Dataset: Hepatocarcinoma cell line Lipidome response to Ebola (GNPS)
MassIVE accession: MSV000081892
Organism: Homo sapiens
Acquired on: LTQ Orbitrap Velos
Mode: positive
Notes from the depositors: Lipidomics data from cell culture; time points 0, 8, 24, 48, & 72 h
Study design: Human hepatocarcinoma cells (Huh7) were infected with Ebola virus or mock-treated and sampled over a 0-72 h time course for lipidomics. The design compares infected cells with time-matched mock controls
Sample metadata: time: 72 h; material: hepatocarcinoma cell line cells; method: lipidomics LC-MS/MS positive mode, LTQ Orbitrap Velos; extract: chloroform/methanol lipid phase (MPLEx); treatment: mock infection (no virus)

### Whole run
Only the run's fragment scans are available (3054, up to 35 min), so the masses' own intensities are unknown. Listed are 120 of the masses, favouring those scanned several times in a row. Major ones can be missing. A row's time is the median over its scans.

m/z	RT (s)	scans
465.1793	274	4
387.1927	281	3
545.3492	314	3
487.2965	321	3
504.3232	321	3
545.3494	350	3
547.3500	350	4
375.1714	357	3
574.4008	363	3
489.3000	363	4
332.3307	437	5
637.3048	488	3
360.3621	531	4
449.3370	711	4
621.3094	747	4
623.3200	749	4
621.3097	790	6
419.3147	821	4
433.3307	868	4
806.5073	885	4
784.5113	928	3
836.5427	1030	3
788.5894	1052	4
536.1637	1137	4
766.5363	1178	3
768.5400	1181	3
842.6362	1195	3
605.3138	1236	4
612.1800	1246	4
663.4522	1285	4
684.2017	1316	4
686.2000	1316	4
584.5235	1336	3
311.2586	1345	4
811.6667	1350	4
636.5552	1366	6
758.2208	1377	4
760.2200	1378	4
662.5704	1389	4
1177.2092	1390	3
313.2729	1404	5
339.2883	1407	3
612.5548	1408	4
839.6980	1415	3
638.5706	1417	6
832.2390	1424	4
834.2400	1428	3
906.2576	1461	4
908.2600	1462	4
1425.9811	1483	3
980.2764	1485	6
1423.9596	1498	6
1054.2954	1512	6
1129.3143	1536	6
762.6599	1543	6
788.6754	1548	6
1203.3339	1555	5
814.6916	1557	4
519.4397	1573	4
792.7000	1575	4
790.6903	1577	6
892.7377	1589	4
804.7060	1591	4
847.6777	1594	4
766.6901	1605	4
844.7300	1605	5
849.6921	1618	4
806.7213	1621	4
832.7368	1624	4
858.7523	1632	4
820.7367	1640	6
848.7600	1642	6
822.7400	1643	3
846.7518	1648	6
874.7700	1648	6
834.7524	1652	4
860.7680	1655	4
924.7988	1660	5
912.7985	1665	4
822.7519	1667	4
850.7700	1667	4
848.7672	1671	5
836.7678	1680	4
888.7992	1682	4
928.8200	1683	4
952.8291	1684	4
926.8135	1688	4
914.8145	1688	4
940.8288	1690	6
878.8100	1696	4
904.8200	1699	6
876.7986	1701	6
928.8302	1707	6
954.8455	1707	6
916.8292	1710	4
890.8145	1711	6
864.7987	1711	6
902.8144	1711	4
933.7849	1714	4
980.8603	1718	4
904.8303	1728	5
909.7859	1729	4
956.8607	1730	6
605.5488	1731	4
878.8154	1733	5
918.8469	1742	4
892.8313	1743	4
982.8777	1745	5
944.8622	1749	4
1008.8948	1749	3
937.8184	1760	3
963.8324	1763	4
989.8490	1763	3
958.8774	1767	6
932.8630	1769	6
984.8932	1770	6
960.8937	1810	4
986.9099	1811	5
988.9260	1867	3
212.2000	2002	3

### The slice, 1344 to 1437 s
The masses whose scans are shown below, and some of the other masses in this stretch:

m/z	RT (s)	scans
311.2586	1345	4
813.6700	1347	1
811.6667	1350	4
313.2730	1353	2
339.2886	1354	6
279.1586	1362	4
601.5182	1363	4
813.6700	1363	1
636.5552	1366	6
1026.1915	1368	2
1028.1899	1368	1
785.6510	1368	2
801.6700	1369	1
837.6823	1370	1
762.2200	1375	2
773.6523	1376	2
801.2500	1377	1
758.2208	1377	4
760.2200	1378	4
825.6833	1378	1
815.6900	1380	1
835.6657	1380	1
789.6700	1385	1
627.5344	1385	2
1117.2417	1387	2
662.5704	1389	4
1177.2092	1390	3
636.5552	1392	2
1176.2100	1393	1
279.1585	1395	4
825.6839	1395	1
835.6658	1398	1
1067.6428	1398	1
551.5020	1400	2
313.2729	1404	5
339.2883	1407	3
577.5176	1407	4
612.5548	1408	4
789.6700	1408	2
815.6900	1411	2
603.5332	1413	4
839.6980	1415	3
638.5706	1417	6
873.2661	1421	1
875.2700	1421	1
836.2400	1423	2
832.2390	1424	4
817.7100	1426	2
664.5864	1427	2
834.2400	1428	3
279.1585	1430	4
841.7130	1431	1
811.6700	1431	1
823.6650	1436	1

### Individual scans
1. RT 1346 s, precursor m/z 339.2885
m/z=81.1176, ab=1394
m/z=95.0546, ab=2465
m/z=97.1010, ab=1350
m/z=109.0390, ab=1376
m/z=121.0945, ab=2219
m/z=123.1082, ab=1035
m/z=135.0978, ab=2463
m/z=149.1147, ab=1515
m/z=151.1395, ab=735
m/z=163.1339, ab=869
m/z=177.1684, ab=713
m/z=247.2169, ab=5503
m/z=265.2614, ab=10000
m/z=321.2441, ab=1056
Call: Composition C21H39O3+; not identified further. This scan alone may not settle the call. Some main peaks are unassigned, so the spectrum may be mixed.

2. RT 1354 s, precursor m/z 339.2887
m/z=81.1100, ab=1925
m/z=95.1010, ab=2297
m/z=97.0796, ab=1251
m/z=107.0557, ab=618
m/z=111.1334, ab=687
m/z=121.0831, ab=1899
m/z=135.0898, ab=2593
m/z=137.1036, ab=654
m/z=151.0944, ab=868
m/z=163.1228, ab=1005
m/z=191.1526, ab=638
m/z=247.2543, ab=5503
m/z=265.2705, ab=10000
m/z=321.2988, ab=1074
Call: Best ion formula, uncertain: C21H39O3+. This scan alone may not settle the call. Some main peaks are unassigned, so the spectrum may be mixed.

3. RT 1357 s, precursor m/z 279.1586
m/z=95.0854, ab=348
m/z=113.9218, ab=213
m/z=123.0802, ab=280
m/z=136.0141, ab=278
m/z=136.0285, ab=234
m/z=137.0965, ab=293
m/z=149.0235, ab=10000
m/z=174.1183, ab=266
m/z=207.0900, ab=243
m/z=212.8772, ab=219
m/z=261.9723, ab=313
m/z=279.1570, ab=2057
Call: Tentatively Dibutyl phthalate, CCCCOC(=O)c1ccccc1C(=O)OCCCC or a related isomer (C16H22O4, [M+H]+). Confidence 0.51. Class: Benzene and substituted derivatives.
Peaks:
  149.0235 = C8H5O3+
  279.1570 = C16H23O4+ precursor

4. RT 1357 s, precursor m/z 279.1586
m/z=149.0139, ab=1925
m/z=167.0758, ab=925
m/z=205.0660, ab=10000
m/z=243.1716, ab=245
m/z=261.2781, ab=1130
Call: Composition C16H23O4+; not identified further. This scan alone may not settle the call. Some main peaks are unassigned, so the spectrum may be mixed.

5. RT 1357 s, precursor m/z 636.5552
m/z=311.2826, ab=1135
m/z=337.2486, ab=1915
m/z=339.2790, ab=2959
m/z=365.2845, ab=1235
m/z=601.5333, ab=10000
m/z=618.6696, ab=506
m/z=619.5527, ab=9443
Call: Composition C39H74NO5+; not identified further. This scan alone may not settle the call.

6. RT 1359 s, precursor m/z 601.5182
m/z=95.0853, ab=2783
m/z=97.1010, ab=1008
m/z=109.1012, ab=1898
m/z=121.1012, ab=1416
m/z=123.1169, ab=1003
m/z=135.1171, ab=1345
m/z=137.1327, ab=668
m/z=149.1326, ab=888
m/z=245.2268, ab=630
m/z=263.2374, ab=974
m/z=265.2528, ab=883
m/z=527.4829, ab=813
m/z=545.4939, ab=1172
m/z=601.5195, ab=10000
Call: Best ion formula, uncertain: C39H69O4+. Confidence 0.85.
Peaks:
  95.0853 = C7H11+
  97.1010 = C7H13+
  109.1012 = C8H13+
  121.1012 = C9H13+
  123.1169 = C9H15+
  135.1171 = C10H15+
  137.1327 = C10H17+
  149.1326 = C11H17+
  245.2268 = C18H29+
  263.2374 = C18H31O+
  265.2528 = C18H33O+
  527.4829 = C36H63O2+ loss of C3H6O2
  545.4939 = C36H65O3+ loss of C3H4O
  601.5195 = C39H69O4+ precursor

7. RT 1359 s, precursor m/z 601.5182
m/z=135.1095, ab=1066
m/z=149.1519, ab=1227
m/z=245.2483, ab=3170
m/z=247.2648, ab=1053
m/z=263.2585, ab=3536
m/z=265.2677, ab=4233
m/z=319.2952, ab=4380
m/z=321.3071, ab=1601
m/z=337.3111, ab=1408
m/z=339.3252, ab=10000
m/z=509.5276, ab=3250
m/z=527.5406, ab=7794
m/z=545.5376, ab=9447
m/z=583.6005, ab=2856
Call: Best ion formula, uncertain: C39H69O4+. Some main peaks are unassigned, so the spectrum may be mixed.

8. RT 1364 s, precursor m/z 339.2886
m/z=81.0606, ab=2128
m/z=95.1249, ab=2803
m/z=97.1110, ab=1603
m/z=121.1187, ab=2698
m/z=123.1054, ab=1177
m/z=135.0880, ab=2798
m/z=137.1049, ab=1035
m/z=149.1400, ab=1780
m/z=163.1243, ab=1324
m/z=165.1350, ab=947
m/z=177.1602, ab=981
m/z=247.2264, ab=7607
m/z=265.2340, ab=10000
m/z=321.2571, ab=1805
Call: Composition C21H39O3+; not identified further. This scan alone may not settle the call. Some main peaks are unassigned, so the spectrum may be mixed.

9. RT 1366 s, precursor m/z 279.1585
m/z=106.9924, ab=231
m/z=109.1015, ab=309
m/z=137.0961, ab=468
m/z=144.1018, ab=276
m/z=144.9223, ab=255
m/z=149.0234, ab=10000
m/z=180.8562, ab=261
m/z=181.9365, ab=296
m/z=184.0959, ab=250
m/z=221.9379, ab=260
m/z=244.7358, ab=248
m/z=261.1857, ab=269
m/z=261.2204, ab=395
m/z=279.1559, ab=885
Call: Ion C16H23O4+, likely [M+H]+ of C16H22O4; structure open. Confidence 0.89. Class: Benzene and substituted derivatives. This scan alone may not settle the call.
Structure candidates for C16H22O4 [M+H]+, most likely first:
  Dibutyl phthalate, CCCCOC(=O)c1ccccc1C(=O)OCCCC: 29%
  Diisobutyl phthalate, CC(C)COC(=O)c1ccccc1C(=O)OCC(C)C: 6%
  Octyl hydrogen phthalate, CCCCCCCCOC(=O)c1ccccc1C(=O)O: 4%
  not listed: 61%
Peaks:
  137.0961 = C9H13O+
  149.0234 = C8H5O3+
  279.1559 = C16H23O4+ precursor

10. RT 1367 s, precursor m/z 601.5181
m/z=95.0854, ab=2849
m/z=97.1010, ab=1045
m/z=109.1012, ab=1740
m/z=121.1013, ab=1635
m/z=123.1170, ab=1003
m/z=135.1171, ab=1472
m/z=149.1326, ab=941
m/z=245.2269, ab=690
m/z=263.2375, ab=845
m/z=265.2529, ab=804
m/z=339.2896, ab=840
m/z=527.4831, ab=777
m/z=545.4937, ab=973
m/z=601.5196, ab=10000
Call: Best ion formula, uncertain: C39H69O4+. Confidence 0.85.
Peaks:
  95.0854 = C7H11+
  97.1010 = C7H13+
  109.1012 = C8H13+
  121.1013 = C9H13+
  123.1170 = C9H15+
  135.1171 = C10H15+
  149.1326 = C11H17+
  245.2269 = C18H29+
  263.2375 = C18H31O+
  265.2529 = C18H33O+
  339.2896 = C21H39O3+
  527.4831 = C36H63O2+ loss of C3H6O2
  545.4937 = C36H65O3+ loss of C3H4O
  601.5196 = C39H69O4+ precursor

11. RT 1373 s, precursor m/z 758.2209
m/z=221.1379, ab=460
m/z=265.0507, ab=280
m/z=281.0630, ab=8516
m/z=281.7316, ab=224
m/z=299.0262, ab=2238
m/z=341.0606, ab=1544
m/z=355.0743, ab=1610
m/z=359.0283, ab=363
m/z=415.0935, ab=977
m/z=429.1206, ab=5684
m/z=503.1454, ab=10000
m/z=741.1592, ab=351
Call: Reads as siloxane background ion. This scan alone may not settle the call. Confidence 0.93.

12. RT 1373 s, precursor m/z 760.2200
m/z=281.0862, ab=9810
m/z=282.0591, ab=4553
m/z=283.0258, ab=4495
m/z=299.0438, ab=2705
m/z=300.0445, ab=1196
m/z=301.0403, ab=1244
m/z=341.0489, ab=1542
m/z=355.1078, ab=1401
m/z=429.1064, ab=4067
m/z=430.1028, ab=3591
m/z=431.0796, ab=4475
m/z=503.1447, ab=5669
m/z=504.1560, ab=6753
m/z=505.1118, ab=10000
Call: Reads as siloxane background ion. This scan alone may not settle the call. Confidence 0.93.

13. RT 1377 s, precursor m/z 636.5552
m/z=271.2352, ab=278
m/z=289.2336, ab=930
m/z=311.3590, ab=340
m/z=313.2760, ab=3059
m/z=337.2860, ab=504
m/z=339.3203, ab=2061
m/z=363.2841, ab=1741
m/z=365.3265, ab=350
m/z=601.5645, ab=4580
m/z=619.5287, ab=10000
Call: Best ion formula, uncertain: C39H74NO5+. Confidence 0.84. Class: Glycerolipids.
Peaks:
  313.2760 = C22H35N+•
  619.5287 = C39H71O5+ loss of NH3

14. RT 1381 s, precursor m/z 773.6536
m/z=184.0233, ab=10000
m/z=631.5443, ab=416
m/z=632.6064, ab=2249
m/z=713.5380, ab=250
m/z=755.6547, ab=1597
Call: Best ion formula, uncertain: C44H90N2O6P+. This scan alone may not settle the call.

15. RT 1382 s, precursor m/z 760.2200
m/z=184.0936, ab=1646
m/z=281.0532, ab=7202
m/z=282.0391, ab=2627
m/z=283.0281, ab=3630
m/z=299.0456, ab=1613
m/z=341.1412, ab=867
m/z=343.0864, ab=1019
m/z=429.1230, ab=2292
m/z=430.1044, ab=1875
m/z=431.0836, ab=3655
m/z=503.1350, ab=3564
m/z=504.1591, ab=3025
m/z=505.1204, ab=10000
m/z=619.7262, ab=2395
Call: Reads as siloxane background ion. This scan alone may not settle the call. Confidence 0.93.

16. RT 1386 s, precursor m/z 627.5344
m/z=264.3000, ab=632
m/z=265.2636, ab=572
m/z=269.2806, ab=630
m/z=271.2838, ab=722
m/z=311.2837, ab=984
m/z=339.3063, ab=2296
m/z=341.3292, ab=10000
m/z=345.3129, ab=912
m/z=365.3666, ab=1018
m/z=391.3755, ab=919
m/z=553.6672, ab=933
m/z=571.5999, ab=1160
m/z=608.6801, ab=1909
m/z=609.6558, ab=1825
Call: Composition C41H71O4+; not identified further. This scan alone may not settle the call. Some main peaks are unassigned, so the spectrum may be mixed.

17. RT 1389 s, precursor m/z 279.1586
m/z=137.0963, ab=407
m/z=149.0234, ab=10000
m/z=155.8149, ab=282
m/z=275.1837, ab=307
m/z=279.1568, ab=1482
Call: Ion C16H23O4+, likely [M+H]+ of C16H22O4; structure open. Confidence 0.83. Class: Benzene and substituted derivatives.
Peaks:
  137.0963 = C9H13O+
  149.0234 = C8H5O3+
  279.1568 = C16H23O4+ precursor

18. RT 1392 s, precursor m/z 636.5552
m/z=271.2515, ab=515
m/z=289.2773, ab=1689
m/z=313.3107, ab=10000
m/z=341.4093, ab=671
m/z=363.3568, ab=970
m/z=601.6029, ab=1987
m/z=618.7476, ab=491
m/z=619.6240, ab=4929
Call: Best ion formula, uncertain: C39H74NO5+.
Peaks:
  289.2773 = C20H35N+•
  313.3107 = C20H41O2+

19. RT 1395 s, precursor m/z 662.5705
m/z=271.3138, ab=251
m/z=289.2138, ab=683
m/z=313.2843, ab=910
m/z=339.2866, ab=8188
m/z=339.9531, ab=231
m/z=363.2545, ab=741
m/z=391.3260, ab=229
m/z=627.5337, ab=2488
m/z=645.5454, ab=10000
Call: Best ion formula, uncertain: C41H76NO5+.
Peaks:
  363.2545 = C22H35O4+
  627.5337 = C41H71O4+ loss of H2O + NH3
  645.5454 = C41H73O5+ loss of NH3

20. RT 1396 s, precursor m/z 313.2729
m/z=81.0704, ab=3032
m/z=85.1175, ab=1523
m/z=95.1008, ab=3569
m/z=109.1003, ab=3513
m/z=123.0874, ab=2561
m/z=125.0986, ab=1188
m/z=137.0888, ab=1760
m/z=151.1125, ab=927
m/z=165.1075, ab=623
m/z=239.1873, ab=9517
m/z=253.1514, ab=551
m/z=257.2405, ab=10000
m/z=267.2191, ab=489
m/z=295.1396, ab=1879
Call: Best ion formula, uncertain: C19H37O3+. Some main peaks are unassigned, so the spectrum may be mixed.

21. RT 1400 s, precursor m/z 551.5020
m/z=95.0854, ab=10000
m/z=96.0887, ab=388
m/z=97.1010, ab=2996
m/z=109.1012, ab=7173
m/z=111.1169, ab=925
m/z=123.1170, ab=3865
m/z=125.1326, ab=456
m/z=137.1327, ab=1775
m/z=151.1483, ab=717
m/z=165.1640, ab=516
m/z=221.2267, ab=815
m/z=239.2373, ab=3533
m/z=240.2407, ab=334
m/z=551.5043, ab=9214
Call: Composition C35H67O4+; not identified further. Confidence 1.00. Class: Glycerolipids.
Peaks:
  95.0854 = C7H11+
  97.1010 = C7H13+
  109.1012 = C8H13+
  111.1169 = C8H15+
  123.1170 = C9H15+
  125.1326 = C9H17+
  137.1327 = C10H17+
  151.1483 = C11H19+
  165.1640 = C12H21+
  221.2267 = C16H29+
  239.2373 = C16H31O+
  551.5043 = C35H67O4+ precursor

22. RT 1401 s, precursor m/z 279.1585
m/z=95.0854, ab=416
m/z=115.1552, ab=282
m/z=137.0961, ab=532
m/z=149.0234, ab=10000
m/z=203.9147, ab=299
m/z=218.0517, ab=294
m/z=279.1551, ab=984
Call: Tentatively Dibutyl phthalate, CCCCOC(=O)c1ccccc1C(=O)OCCCC or a related isomer (C16H22O4, [M+H]+). Confidence 0.51. Class: Benzene and substituted derivatives.
Peaks:
  95.0854 = C7H11+
  137.0961 = C9H13O+
  149.0234 = C8H5O3+

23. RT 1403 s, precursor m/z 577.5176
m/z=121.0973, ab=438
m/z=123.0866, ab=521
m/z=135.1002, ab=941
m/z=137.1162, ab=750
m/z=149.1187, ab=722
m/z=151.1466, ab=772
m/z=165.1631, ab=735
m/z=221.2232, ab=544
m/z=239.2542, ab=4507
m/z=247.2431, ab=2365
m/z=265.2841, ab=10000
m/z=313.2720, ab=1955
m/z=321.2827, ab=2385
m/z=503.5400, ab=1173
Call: Best ion formula, uncertain: C37H69O4+.

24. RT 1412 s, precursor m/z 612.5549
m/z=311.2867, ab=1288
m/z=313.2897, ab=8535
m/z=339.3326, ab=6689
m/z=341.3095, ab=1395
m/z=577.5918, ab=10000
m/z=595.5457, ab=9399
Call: Composition C37H74NO5+; not identified further. This scan alone may not settle the call. Some main peaks are unassigned, so the spectrum may be mixed.

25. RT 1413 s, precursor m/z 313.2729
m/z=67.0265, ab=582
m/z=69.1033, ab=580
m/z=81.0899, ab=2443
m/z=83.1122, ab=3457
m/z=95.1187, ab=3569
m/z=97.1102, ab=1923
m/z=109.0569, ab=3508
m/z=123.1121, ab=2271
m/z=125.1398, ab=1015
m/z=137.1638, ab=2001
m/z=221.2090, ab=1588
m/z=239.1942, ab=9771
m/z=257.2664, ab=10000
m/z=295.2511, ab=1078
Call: Best ion formula, uncertain: C19H37O3+. This scan alone may not settle the call. Some main peaks are unassigned, so the spectrum may be mixed.

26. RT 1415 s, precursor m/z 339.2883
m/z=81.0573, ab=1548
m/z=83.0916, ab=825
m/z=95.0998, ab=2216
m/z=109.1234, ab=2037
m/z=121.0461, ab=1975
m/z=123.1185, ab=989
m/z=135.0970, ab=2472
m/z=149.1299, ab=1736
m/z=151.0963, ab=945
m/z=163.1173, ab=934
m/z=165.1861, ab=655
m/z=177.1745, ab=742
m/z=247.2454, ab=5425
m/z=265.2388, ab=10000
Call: Composition C21H39O3+; not identified further. This scan alone may not settle the call. Some main peaks are unassigned, so the spectrum may be mixed.

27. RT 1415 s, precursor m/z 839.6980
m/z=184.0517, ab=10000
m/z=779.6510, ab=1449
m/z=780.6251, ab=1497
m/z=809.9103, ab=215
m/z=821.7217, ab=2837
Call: Ion C49H96N2O6P+, likely [M+H]+ of C49H95N2O6P; structure open. Confidence 0.84. Class: Sphingolipids. This scan alone may not settle the call.
Peaks:
  780.6251 = C46H87NO6P+ loss of C3H9N

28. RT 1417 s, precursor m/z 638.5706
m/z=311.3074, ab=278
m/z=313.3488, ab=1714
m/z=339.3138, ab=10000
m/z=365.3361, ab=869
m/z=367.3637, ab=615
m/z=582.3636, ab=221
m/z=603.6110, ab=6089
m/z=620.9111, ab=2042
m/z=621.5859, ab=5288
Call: Best ion formula, uncertain: C39H76NO5+. Some main peaks are unassigned, so the spectrum may be mixed.

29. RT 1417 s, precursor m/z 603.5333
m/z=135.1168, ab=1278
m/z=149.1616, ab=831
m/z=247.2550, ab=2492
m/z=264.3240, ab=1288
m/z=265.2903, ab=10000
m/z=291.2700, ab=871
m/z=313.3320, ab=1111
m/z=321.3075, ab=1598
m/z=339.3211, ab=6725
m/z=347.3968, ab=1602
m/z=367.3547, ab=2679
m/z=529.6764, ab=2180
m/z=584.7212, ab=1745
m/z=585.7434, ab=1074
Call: Best ion formula, uncertain: C39H71O4+.

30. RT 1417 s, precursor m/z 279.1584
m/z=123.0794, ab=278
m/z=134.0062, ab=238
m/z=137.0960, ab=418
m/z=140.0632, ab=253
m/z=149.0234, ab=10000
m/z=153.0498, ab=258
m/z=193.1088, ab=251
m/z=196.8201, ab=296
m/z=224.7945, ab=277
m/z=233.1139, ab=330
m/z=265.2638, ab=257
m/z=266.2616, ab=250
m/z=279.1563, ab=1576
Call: Ion C16H23O4+, likely [M+H]+ of C16H22O4; structure open. Confidence 0.90. Class: Benzene and substituted derivatives.
Structure candidates for C16H22O4 [M+H]+, most likely first:
  Dibutyl phthalate, CCCCOC(=O)c1ccccc1C(=O)OCCCC: 14%
  Diisobutyl phthalate, CC(C)COC(=O)c1ccccc1C(=O)OCC(C)C: 6%
  Octyl hydrogen phthalate, CCCCCCCCOC(=O)c1ccccc1C(=O)O: 6%
  not listed: 74%
Peaks:
  137.0960 = C9H13O+
  149.0234 = C8H5O3+
  279.1563 = C16H23O4+ precursor

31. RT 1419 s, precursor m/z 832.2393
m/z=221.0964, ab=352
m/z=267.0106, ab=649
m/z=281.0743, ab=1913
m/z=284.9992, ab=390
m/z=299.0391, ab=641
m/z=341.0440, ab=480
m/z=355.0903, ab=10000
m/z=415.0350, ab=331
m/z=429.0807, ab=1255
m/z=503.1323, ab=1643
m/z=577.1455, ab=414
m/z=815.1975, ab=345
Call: Reads as siloxane background ion. This scan alone may not settle the call. Confidence 0.93.

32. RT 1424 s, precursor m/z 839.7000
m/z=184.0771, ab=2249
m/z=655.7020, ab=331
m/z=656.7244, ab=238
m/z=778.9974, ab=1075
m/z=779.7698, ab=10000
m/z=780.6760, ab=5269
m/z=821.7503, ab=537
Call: Best ion formula, uncertain: C49H96N2O6P+. This scan alone may not settle the call. Some main peaks are unassigned, so the spectrum may be mixed.

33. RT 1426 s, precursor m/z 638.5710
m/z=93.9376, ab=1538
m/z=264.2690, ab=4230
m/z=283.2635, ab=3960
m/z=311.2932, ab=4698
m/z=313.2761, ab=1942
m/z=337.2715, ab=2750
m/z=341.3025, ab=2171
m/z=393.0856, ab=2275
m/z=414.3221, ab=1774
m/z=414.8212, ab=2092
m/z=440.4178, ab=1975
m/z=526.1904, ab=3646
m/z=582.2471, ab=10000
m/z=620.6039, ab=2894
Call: Best ion formula, uncertain: C39H76NO5+.

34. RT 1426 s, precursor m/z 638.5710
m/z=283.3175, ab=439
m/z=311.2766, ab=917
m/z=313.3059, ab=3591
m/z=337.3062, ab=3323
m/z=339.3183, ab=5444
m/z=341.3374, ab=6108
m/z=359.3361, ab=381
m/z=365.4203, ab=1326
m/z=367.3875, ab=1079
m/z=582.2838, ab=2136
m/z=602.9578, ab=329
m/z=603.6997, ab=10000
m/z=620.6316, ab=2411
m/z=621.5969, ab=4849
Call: Best ion formula, uncertain: C39H76NO5+. This scan alone may not settle the call. Some main peaks are unassigned, so the spectrum may be mixed.

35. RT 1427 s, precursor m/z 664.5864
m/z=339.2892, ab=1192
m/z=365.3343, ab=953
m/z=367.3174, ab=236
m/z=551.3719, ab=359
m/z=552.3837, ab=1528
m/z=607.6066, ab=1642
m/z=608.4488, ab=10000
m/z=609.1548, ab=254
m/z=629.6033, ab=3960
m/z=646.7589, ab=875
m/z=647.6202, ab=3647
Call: Best ion formula, uncertain: C41H78NO5+. This scan alone may not settle the call. Some main peaks are unassigned, so the spectrum may be mixed.

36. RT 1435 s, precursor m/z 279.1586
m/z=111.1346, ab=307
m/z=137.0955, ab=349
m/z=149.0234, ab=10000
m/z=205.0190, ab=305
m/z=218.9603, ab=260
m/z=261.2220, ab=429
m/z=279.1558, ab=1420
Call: Tentatively Dibutyl phthalate, CCCCOC(=O)c1ccccc1C(=O)OCCCC or a related isomer (C16H22O4, [M+H]+). Confidence 0.51. Class: Benzene and substituted derivatives.
Peaks:
  149.0234 = C8H5O3+
  279.1558 = C16H23O4+ precursor

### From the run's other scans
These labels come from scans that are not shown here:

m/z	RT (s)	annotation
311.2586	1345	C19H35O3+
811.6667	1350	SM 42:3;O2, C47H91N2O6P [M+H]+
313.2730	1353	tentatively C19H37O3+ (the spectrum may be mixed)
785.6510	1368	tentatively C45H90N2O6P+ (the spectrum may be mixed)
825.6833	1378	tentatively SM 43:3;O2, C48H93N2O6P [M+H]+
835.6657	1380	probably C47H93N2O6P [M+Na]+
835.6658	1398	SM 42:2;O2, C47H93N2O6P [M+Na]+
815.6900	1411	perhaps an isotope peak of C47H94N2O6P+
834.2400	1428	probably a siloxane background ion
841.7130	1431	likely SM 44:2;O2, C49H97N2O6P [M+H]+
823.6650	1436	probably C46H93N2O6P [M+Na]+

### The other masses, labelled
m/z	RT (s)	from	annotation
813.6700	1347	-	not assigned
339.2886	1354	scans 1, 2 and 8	probably C21H39O3+ (the spectrum may be mixed)
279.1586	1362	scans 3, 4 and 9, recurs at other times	tentatively Dibutyl phthalate or an isomer, C16H22O4 [M+H]+, usually a lab contaminant (perhaps background, or a peak's tail)
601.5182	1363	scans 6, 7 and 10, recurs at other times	tentatively C39H69O4+ (perhaps background, or a peak's tail)
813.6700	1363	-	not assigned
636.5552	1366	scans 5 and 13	probably C39H74NO5+
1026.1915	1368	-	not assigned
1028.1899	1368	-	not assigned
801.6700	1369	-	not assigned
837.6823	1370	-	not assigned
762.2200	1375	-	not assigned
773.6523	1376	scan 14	tentatively C44H90N2O6P+
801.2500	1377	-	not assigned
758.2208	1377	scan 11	probably a siloxane background ion
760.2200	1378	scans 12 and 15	probably a siloxane background ion
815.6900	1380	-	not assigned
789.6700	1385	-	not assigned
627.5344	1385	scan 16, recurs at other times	probably C41H71O4+ (the spectrum may be mixed) (perhaps background, or a peak's tail)
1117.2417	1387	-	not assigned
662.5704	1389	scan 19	tentatively C41H76NO5+
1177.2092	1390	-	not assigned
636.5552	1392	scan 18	tentatively C39H74NO5+
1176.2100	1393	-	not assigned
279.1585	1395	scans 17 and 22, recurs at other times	tentatively Dibutyl phthalate or an isomer, C16H22O4 [M+H]+, usually a lab contaminant (perhaps background, or a peak's tail)
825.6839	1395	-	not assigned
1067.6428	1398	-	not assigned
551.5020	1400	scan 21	C35H67O4+
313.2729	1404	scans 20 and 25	tentatively C19H37O3+ (the spectrum may be mixed)
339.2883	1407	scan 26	probably C21H39O3+ (the spectrum may be mixed)
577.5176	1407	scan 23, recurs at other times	tentatively C37H69O4+ (perhaps background, or a peak's tail)
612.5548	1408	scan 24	probably C37H74NO5+ (the spectrum may be mixed)
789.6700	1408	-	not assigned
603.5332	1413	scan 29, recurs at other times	tentatively C39H71O4+ (perhaps background, or a peak's tail)
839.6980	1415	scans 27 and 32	probably C49H95N2O6P [M+H]+
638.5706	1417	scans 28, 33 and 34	tentatively C39H76NO5+ (the spectrum may be mixed)
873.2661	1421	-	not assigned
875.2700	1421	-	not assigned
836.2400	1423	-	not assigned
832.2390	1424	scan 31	probably a siloxane background ion
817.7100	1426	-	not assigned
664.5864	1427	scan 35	tentatively C41H78NO5+ (the spectrum may be mixed)
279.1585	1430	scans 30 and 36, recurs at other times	tentatively Dibutyl phthalate or an isomer, C16H22O4 [M+H]+, usually a lab contaminant (perhaps background, or a peak's tail)
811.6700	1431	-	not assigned